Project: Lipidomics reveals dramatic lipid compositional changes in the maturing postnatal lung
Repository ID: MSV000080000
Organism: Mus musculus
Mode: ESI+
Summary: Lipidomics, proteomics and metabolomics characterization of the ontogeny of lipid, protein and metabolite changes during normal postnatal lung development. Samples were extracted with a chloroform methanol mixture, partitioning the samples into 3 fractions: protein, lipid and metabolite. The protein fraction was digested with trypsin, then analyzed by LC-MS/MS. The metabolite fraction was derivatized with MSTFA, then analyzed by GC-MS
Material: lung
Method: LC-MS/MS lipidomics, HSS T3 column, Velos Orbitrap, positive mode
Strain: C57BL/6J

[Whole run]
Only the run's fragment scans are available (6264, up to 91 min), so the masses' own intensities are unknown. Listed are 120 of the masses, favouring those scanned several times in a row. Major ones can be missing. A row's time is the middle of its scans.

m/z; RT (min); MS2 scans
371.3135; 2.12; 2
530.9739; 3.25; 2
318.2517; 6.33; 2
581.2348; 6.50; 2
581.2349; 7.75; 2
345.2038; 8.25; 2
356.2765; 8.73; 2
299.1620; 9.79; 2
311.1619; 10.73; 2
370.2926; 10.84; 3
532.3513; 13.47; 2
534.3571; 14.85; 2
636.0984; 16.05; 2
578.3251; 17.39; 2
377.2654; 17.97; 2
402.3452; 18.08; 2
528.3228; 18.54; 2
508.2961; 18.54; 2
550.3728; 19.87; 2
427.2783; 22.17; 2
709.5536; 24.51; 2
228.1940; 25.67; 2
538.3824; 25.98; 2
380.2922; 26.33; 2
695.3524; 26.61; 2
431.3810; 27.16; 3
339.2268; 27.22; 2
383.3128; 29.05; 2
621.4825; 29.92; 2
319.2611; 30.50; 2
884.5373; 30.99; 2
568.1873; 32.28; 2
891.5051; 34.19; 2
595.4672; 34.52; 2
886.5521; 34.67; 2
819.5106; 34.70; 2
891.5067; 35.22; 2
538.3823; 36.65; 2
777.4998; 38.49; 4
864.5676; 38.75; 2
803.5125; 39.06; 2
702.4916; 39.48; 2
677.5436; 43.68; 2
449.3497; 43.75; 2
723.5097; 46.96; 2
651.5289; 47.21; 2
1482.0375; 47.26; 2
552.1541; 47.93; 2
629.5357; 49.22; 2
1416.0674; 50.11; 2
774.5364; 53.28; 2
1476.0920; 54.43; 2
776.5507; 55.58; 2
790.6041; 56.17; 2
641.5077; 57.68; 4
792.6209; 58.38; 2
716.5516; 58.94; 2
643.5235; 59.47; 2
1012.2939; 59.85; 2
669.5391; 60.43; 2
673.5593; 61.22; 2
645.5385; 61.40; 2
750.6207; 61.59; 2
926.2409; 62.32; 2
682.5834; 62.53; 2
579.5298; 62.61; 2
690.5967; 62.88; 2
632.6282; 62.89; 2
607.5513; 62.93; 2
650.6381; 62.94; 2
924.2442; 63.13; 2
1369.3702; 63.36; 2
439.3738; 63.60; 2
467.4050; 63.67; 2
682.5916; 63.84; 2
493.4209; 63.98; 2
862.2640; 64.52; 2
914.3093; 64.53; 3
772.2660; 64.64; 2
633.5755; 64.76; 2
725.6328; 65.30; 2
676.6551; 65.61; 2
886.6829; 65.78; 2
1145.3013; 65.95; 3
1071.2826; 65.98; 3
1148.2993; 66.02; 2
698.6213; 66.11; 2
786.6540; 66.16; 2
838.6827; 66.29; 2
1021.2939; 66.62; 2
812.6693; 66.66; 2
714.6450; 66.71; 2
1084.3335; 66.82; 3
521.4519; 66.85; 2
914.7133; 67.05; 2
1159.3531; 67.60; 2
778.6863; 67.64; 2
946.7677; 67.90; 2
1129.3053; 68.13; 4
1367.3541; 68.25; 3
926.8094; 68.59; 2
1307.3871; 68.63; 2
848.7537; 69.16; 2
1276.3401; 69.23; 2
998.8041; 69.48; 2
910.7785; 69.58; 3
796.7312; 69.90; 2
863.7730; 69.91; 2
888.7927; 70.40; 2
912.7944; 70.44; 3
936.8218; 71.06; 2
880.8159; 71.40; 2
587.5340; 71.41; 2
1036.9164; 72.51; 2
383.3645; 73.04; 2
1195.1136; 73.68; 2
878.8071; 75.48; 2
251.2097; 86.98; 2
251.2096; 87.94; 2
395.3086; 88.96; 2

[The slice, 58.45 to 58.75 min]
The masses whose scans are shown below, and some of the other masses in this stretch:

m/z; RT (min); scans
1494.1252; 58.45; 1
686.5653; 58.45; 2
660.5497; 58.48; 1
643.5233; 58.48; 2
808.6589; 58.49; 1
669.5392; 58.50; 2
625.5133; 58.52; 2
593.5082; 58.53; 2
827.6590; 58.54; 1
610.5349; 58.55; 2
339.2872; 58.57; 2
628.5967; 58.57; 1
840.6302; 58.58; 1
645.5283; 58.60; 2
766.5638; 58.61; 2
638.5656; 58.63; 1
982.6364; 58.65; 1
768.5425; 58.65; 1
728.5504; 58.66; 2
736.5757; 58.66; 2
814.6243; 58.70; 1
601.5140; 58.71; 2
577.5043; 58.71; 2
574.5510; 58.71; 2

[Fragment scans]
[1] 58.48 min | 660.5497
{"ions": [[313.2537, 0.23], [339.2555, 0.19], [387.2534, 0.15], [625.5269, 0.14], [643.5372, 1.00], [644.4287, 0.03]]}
Composition C41H74NO5+; not identified further. This scan alone may not settle the call. Much of the strong signal is not assigned to this ion.

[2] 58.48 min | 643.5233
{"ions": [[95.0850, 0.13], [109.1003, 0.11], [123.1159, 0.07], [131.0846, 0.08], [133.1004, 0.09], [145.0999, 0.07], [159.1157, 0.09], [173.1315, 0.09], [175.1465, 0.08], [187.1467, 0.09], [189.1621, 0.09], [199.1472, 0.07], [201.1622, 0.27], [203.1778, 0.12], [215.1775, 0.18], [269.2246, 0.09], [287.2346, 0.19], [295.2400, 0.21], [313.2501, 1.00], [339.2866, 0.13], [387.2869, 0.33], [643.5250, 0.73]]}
C41H71O5+; most likely C41H70O5 as [M+H]+. No structure assigned. Estimated probability 0.98. Likely class: Glycerolipids.
Assigned peaks:
95.0850 C7H11+
109.1003 C8H13+
123.1159 C9H15+
131.0846 C10H11+
133.1004 C10H13+
145.0999 C11H13+
159.1157 C12H15+
173.1315 C13H17+
175.1465 C13H19+
187.1467 C14H19+
189.1621 C14H21+
199.1472 C15H19+
201.1622 C15H21+
203.1778 C15H23+
215.1775 C16H23+
269.2246 C20H29+
287.2346 C20H31O+
295.2400 C22H31+
313.2501 C22H33O+
339.2866 C21H39O3+
387.2869 C25H39O3+
643.5250 C41H71O5+ (precursor)

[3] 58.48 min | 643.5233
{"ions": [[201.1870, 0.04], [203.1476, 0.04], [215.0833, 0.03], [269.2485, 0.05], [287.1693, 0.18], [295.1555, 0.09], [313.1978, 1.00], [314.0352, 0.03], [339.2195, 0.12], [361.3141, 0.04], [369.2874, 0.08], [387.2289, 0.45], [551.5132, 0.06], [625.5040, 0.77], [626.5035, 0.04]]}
Composition C41H71O5+; not identified further. This scan alone may not settle the call.

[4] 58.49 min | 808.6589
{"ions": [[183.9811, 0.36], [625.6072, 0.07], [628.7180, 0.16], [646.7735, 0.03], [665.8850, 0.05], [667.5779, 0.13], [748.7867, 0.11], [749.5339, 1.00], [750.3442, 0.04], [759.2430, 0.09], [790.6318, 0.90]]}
Ion formula probably C48H90NO8+. This scan alone may not settle the call. Much of the strong signal is not assigned to this ion.

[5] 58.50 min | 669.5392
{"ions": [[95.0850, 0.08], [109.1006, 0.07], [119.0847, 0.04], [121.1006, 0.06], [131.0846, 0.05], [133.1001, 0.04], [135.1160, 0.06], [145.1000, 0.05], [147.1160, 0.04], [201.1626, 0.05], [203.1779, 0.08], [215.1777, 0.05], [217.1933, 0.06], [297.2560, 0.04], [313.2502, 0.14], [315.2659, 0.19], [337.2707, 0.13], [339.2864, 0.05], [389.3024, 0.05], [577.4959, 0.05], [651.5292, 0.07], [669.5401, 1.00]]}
Ion formula probably C43H73O5+.
Assigned peaks:
95.0850 C7H11+
109.1006 C8H13+
119.0847 C9H11+
121.1006 C9H13+
131.0846 C10H11+
133.1001 C10H13+
135.1160 C10H15+
145.1000 C11H13+
147.1160 C11H15+
201.1626 C15H21+
203.1779 C15H23+
215.1777 C16H23+
217.1933 C16H25+
297.2560 C22H33+
313.2502 C22H33O+
315.2659 C22H35O+
337.2707 C21H37O3+
339.2864 C21H39O3+
389.3024 C25H41O3+
577.4959 C40H65O2+ loss of C3H8O3
651.5292 C43H71O4+ loss of H2O
669.5401 C43H73O5+ (precursor)

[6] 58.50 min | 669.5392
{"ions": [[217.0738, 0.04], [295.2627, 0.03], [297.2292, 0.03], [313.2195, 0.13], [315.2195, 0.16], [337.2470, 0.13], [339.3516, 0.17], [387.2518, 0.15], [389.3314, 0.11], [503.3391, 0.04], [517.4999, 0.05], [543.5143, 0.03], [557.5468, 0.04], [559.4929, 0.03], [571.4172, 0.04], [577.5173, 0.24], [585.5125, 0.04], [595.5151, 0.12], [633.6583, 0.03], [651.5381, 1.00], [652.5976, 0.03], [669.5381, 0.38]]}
Composition C43H73O5+; not identified further. This scan alone may not settle the call.

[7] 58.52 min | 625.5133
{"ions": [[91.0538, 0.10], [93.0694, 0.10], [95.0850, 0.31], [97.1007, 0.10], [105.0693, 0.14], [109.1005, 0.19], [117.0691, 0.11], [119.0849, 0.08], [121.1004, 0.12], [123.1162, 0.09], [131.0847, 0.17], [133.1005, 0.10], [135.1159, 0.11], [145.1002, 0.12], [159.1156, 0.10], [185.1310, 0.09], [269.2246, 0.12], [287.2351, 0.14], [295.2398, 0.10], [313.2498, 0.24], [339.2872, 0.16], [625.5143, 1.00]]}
C41H69O4+; most likely C41H70O5 as [M+H-H2O]+. No structure assigned. Estimated probability 0.95. Likely class: Glycerolipids.
Assigned peaks:
91.0538 C7H7+
93.0694 C7H9+
95.0850 C7H11+
97.1007 C7H13+
105.0693 C8H9+
109.1005 C8H13+
117.0691 C9H9+
119.0849 C9H11+
121.1004 C9H13+
123.1162 C9H15+
131.0847 C10H11+
133.1005 C10H13+
135.1159 C10H15+
145.1002 C11H13+
159.1156 C12H15+
185.1310 C14H17+
269.2246 C20H29+
287.2351 C20H31O+
295.2398 C22H31+
313.2498 C22H33O+
339.2872 C21H39O3+
625.5143 C41H69O4+ (precursor)

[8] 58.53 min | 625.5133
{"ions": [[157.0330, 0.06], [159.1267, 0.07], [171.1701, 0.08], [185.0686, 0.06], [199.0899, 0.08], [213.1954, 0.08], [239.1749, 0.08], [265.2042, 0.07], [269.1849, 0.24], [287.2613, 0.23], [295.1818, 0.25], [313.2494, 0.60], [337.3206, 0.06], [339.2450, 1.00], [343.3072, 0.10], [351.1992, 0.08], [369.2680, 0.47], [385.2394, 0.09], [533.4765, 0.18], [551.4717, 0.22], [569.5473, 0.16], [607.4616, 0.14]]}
Composition C41H69O4+; not identified further. This scan alone may not settle the call. Much of the strong signal is not assigned to this ion.

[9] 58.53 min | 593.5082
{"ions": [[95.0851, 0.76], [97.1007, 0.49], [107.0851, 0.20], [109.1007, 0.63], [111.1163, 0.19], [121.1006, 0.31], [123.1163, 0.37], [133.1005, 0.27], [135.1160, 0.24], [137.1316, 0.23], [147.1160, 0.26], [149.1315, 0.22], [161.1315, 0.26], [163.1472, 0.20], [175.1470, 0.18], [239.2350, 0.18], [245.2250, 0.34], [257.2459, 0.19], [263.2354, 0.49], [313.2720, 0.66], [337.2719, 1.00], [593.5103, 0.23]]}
C37H69O5+; most likely C37H68O5 as [M+H]+. No structure assigned. Estimated probability 0.98. Likely class: Glycerolipids.
Assigned peaks:
95.0851 C7H11+
97.1007 C7H13+
107.0851 C8H11+
109.1007 C8H13+
111.1163 C8H15+
121.1006 C9H13+
123.1163 C9H15+
133.1005 C10H13+
135.1160 C10H15+
137.1316 C10H17+
147.1160 C11H15+
149.1315 C11H17+
161.1315 C12H17+
163.1472 C12H19+
175.1470 C13H19+
239.2350 C16H31O+
245.2250 C18H29+
257.2459 C16H33O2+
263.2354 C18H31O+
313.2720 C19H37O3+
337.2719 C21H37O3+
593.5103 C37H69O5+ (precursor)

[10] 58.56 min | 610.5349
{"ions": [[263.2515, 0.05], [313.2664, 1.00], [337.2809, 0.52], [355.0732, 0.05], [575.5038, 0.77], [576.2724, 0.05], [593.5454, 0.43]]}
Composition C37H72NO5+; not identified further. Much of the strong signal is not assigned to this ion.

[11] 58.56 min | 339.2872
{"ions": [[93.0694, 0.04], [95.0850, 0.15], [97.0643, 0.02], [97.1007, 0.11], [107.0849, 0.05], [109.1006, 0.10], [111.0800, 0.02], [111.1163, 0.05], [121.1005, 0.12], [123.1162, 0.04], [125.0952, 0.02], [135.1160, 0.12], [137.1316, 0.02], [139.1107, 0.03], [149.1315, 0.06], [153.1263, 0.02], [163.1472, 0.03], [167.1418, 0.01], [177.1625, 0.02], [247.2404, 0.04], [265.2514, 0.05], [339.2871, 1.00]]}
Composition C21H39O3+; not identified further. Estimated probability 1.00.
Assigned peaks:
93.0694 C7H9+
95.0850 C7H11+
97.0643 C6H9O+
97.1007 C7H13+
107.0849 C8H11+
109.1006 C8H13+
111.0800 C7H11O+
111.1163 C8H15+
121.1005 C9H13+
123.1162 C9H15+
125.0952 C8H13O+
135.1160 C10H15+
137.1316 C10H17+
139.1107 C9H15O+
149.1315 C11H17+
153.1263 C10H17O+
163.1472 C12H19+
167.1418 C11H19O+
177.1625 C13H21+
247.2404 C18H31+ loss of C3H8O3
265.2514 C18H33O+ loss of C3H6O2
339.2871 C21H39O3+ (precursor)

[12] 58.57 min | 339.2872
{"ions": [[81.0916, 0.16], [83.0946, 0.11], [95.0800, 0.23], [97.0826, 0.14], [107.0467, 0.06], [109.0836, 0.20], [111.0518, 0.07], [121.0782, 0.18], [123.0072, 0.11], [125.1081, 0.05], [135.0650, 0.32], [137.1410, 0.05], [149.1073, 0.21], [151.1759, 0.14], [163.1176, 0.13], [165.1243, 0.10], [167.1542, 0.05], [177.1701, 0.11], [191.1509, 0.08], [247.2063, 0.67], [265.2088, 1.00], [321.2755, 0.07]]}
Composition C21H39O3+; not identified further. This scan alone may not settle the call. Much of the strong signal is not assigned to this ion.

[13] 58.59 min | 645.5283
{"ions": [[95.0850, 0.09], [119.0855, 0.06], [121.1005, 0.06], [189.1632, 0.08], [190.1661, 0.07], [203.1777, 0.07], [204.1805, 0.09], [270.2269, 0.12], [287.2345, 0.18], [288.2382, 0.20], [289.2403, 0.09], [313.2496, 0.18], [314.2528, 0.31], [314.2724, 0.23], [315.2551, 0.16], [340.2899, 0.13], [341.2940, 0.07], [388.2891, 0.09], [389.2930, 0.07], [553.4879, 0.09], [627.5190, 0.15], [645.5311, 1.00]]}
Losses from the precursor: H2O to 627.5190. Small ions: 121.1005 C9H13+, 119.0855 C9H11+, 95.0850 C7H11+. No formula scored well. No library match.

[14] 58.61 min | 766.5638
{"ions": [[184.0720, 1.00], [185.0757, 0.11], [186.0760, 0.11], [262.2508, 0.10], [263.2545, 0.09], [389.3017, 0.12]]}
ether phosphatidylcholine; PC O-36:5; C44H80NO7P; [M+H]+. Only the total of carbons and double bonds is known.
Assigned peaks:
184.0720 C5H15NO4P+
262.2508 C18H32N+
389.3017 C25H41O3+

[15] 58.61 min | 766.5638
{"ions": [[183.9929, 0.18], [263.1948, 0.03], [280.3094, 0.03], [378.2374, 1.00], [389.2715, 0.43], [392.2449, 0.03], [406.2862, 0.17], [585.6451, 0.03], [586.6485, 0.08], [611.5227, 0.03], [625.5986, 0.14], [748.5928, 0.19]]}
Composition C44H81NO7P+; not identified further. Estimated probability 0.96. Likely class: Glycerophospholipids. This scan alone may not settle the call.
Assigned peaks:
378.2374 C18H37NO5P+

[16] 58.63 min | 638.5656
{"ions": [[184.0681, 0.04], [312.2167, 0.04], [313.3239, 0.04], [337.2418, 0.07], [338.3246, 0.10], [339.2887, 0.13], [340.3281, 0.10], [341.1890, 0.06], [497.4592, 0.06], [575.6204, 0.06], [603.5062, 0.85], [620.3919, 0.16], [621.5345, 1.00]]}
Ion formula probably C39H76NO5+.

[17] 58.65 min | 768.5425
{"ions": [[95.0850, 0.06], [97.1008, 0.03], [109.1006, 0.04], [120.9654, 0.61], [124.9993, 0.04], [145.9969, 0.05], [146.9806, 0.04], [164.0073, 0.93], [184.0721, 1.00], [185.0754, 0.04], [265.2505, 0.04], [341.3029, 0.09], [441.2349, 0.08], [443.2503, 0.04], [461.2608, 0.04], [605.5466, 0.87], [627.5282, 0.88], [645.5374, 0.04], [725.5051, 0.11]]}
Composition C41H80NNaO8P+; not identified further. Estimated probability 0.92. Likely class: Glycerophospholipids. This scan alone may not settle the call.
Assigned peaks:
95.0850 C7H11+
145.9969 C2H6NNaO3P+
146.9806 C2H5NaO4P+
164.0073 C2H8NNaO4P+
265.2505 C18H33O+
341.3029 C21H41O3+
441.2349 C21H39NaO6P+
627.5282 C39H72NaO4+
645.5374 C39H74NaO5+
725.5051 C39H75NaO8P+ loss of C2H5N

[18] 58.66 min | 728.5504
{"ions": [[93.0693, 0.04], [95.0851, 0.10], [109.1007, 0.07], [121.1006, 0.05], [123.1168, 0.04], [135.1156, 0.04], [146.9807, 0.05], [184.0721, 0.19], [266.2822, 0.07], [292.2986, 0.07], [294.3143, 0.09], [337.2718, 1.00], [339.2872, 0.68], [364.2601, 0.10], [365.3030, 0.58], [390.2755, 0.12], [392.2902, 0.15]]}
C41H79NO7P+; most likely C41H78NO7P as [M+H]+. No structure assigned. Estimated probability 0.99. Likely class: Glycerophospholipids.
Assigned peaks:
95.0851 C7H11+
109.1007 C8H13+
121.1006 C9H13+
135.1156 C10H15+
184.0721 C5H15NO4P+
266.2822 C18H36N+
292.2986 C20H38N+
294.3143 C20H40N+
337.2718 C21H37O3+
339.2872 C21H39O3+
365.3030 C23H41O3+
392.2902 C20H43NO4P+

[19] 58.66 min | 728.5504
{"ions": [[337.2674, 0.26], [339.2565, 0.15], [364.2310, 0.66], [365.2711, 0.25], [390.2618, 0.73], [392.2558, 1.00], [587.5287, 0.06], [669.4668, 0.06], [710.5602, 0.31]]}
C41H79NO7P+; most likely C41H78NO7P as [M+H]+. No structure assigned. Estimated probability 0.93. Likely class: Glycerophospholipids. This scan alone may not settle the call.
Assigned peaks:
390.2618 C23H36NO4+
392.2558 C26H34NO2+

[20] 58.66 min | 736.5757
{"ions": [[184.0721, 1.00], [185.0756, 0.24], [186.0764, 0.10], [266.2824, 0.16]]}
A weak lead: PC O-32:0;O, C40H82NO8P, [M+H]+. Estimated probability 0.83.
Assigned peaks:
184.0721 C5H15NO4P+
266.2824 C18H36N+

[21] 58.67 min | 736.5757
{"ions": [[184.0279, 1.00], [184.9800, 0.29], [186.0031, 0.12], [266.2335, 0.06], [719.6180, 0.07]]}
Ion formula probably C40H83NO8P+. Estimated probability 0.82. Likely class: Glycerophospholipids. This scan alone may not settle the call.
Assigned peaks:
184.0279 C8H9O3P+•

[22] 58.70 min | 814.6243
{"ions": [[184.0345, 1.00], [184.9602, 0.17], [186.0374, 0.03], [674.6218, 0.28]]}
Ion formula probably C46H89NO8P+.

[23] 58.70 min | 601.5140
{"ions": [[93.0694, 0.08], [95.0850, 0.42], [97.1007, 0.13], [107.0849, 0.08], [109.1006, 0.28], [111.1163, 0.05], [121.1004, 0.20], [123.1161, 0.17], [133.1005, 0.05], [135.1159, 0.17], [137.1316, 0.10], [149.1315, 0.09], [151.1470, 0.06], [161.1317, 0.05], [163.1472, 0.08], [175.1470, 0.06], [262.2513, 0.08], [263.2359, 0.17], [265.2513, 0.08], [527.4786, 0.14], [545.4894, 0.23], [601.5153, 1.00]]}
C39H69O4+; most likely C39H70O5 as [M+H-H2O]+. No structure assigned. Estimated probability 0.85.
Assigned peaks:
93.0694 C7H9+
95.0850 C7H11+
97.1007 C7H13+
107.0849 C8H11+
109.1006 C8H13+
111.1163 C8H15+
121.1004 C9H13+
123.1161 C9H15+
133.1005 C10H13+
135.1159 C10H15+
137.1316 C10H17+
149.1315 C11H17+
151.1470 C11H19+
161.1317 C12H17+
163.1472 C12H19+
175.1470 C13H19+
263.2359 C18H31O+
265.2513 C18H33O+
527.4786 C36H63O2+ loss of C3H6O2
545.4894 C36H65O3+ loss of C3H4O
601.5153 C39H69O4+ (precursor)

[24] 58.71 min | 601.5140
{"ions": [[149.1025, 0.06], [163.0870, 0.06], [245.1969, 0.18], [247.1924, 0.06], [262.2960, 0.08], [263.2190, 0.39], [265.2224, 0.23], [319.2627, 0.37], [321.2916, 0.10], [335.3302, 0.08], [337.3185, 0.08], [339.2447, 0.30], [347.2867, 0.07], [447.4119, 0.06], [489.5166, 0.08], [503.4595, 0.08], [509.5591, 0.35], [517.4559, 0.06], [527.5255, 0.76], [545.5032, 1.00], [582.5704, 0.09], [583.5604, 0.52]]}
Ion formula probably C39H69O4+. This scan alone may not settle the call. Much of the strong signal is not assigned to this ion.

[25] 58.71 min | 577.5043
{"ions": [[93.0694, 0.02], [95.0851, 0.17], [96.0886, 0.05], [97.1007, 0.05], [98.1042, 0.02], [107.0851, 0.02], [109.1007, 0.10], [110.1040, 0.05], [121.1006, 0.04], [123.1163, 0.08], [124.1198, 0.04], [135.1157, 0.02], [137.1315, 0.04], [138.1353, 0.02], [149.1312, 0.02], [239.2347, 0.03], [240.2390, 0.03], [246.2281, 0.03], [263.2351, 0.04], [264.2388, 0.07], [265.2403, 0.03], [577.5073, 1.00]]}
Small ions: 149.1312 C11H17+, 137.1315 C10H17+, 135.1157 C10H15+, 123.1163 C9H15+, 121.1006 C9H13+, 109.1007 C8H13+, 107.0851 C8H11+, 97.1007 C7H13+, 95.0851 C7H11+, 93.0694 C7H9+. Candidate ion formulas, none certain: C39H65N2O+ 0.09. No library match.

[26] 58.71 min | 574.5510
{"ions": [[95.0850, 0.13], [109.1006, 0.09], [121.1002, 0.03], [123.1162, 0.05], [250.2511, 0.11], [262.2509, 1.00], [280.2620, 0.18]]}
Composition C38H72NO2+; not identified further. Estimated probability 1.00. Likely class: Fatty Acyls.
Assigned peaks:
95.0850 C7H11+
109.1006 C8H13+
123.1162 C9H15+
250.2511 C17H32N+
262.2509 C18H32N+
280.2620 C18H34NO+

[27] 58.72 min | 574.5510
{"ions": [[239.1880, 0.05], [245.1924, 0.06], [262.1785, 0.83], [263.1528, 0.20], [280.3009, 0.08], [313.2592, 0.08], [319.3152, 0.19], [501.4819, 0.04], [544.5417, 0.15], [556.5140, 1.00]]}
Composition C38H72NO2+; not identified further. This scan alone may not settle the call. Much of the strong signal is not assigned to this ion.

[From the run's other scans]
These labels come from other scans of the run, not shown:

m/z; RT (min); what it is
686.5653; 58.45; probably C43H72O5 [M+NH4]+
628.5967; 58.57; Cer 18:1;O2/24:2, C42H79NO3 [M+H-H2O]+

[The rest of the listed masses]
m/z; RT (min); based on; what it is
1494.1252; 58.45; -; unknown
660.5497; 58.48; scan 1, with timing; probably [M+NH4]+ of the molecule that gives 643.5233 (C41H70O5)
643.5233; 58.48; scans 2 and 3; probably C41H70O5 [M+H]+
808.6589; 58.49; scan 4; tentatively C48H90NO8+ (the spectrum may be mixed)
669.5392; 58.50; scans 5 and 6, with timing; probably [M+H]+ of the molecule that gives 686.5653 (C43H72O5)
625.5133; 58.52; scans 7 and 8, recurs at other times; probably C41H70O5 [M+H-H2O]+ (perhaps background, or a peak's tail)
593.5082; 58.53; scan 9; probably C37H68O5 [M+H]+
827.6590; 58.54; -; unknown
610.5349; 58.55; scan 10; probably C37H72NO5+ (the spectrum may be mixed)
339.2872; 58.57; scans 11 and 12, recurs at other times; C21H39O3+ (perhaps background, or a peak's tail)
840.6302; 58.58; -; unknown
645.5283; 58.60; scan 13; unknown
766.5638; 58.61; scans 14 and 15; PC O-36:5, C44H80NO7P [M+H]+
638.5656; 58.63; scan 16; tentatively C39H76NO5+
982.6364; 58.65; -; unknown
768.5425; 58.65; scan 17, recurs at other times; probably C41H80NNaO8P+ (perhaps background, or a peak's tail)
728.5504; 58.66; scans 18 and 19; probably C41H78NO7P [M+H]+
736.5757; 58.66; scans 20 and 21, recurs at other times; tentatively PC O-32:0;O, C40H82NO8P [M+H]+ (perhaps background, or a peak's tail)
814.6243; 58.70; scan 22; tentatively C46H89NO8P+
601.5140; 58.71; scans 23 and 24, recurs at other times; probably C39H70O5 [M+H-H2O]+ (perhaps background, or a peak's tail)
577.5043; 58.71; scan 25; unknown
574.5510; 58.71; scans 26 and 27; C38H72NO2+

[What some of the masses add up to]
- At 58.45 min, 2 masses probably come from one molecule, C43H72O5: 686.5653 [M+NH4]+ and 669.5392 [M+H]+.
- At 58.48 min, 2 masses probably come from one molecule, C41H70O5: 643.5233 [M+H]+ and 660.5497 [M+NH4]+.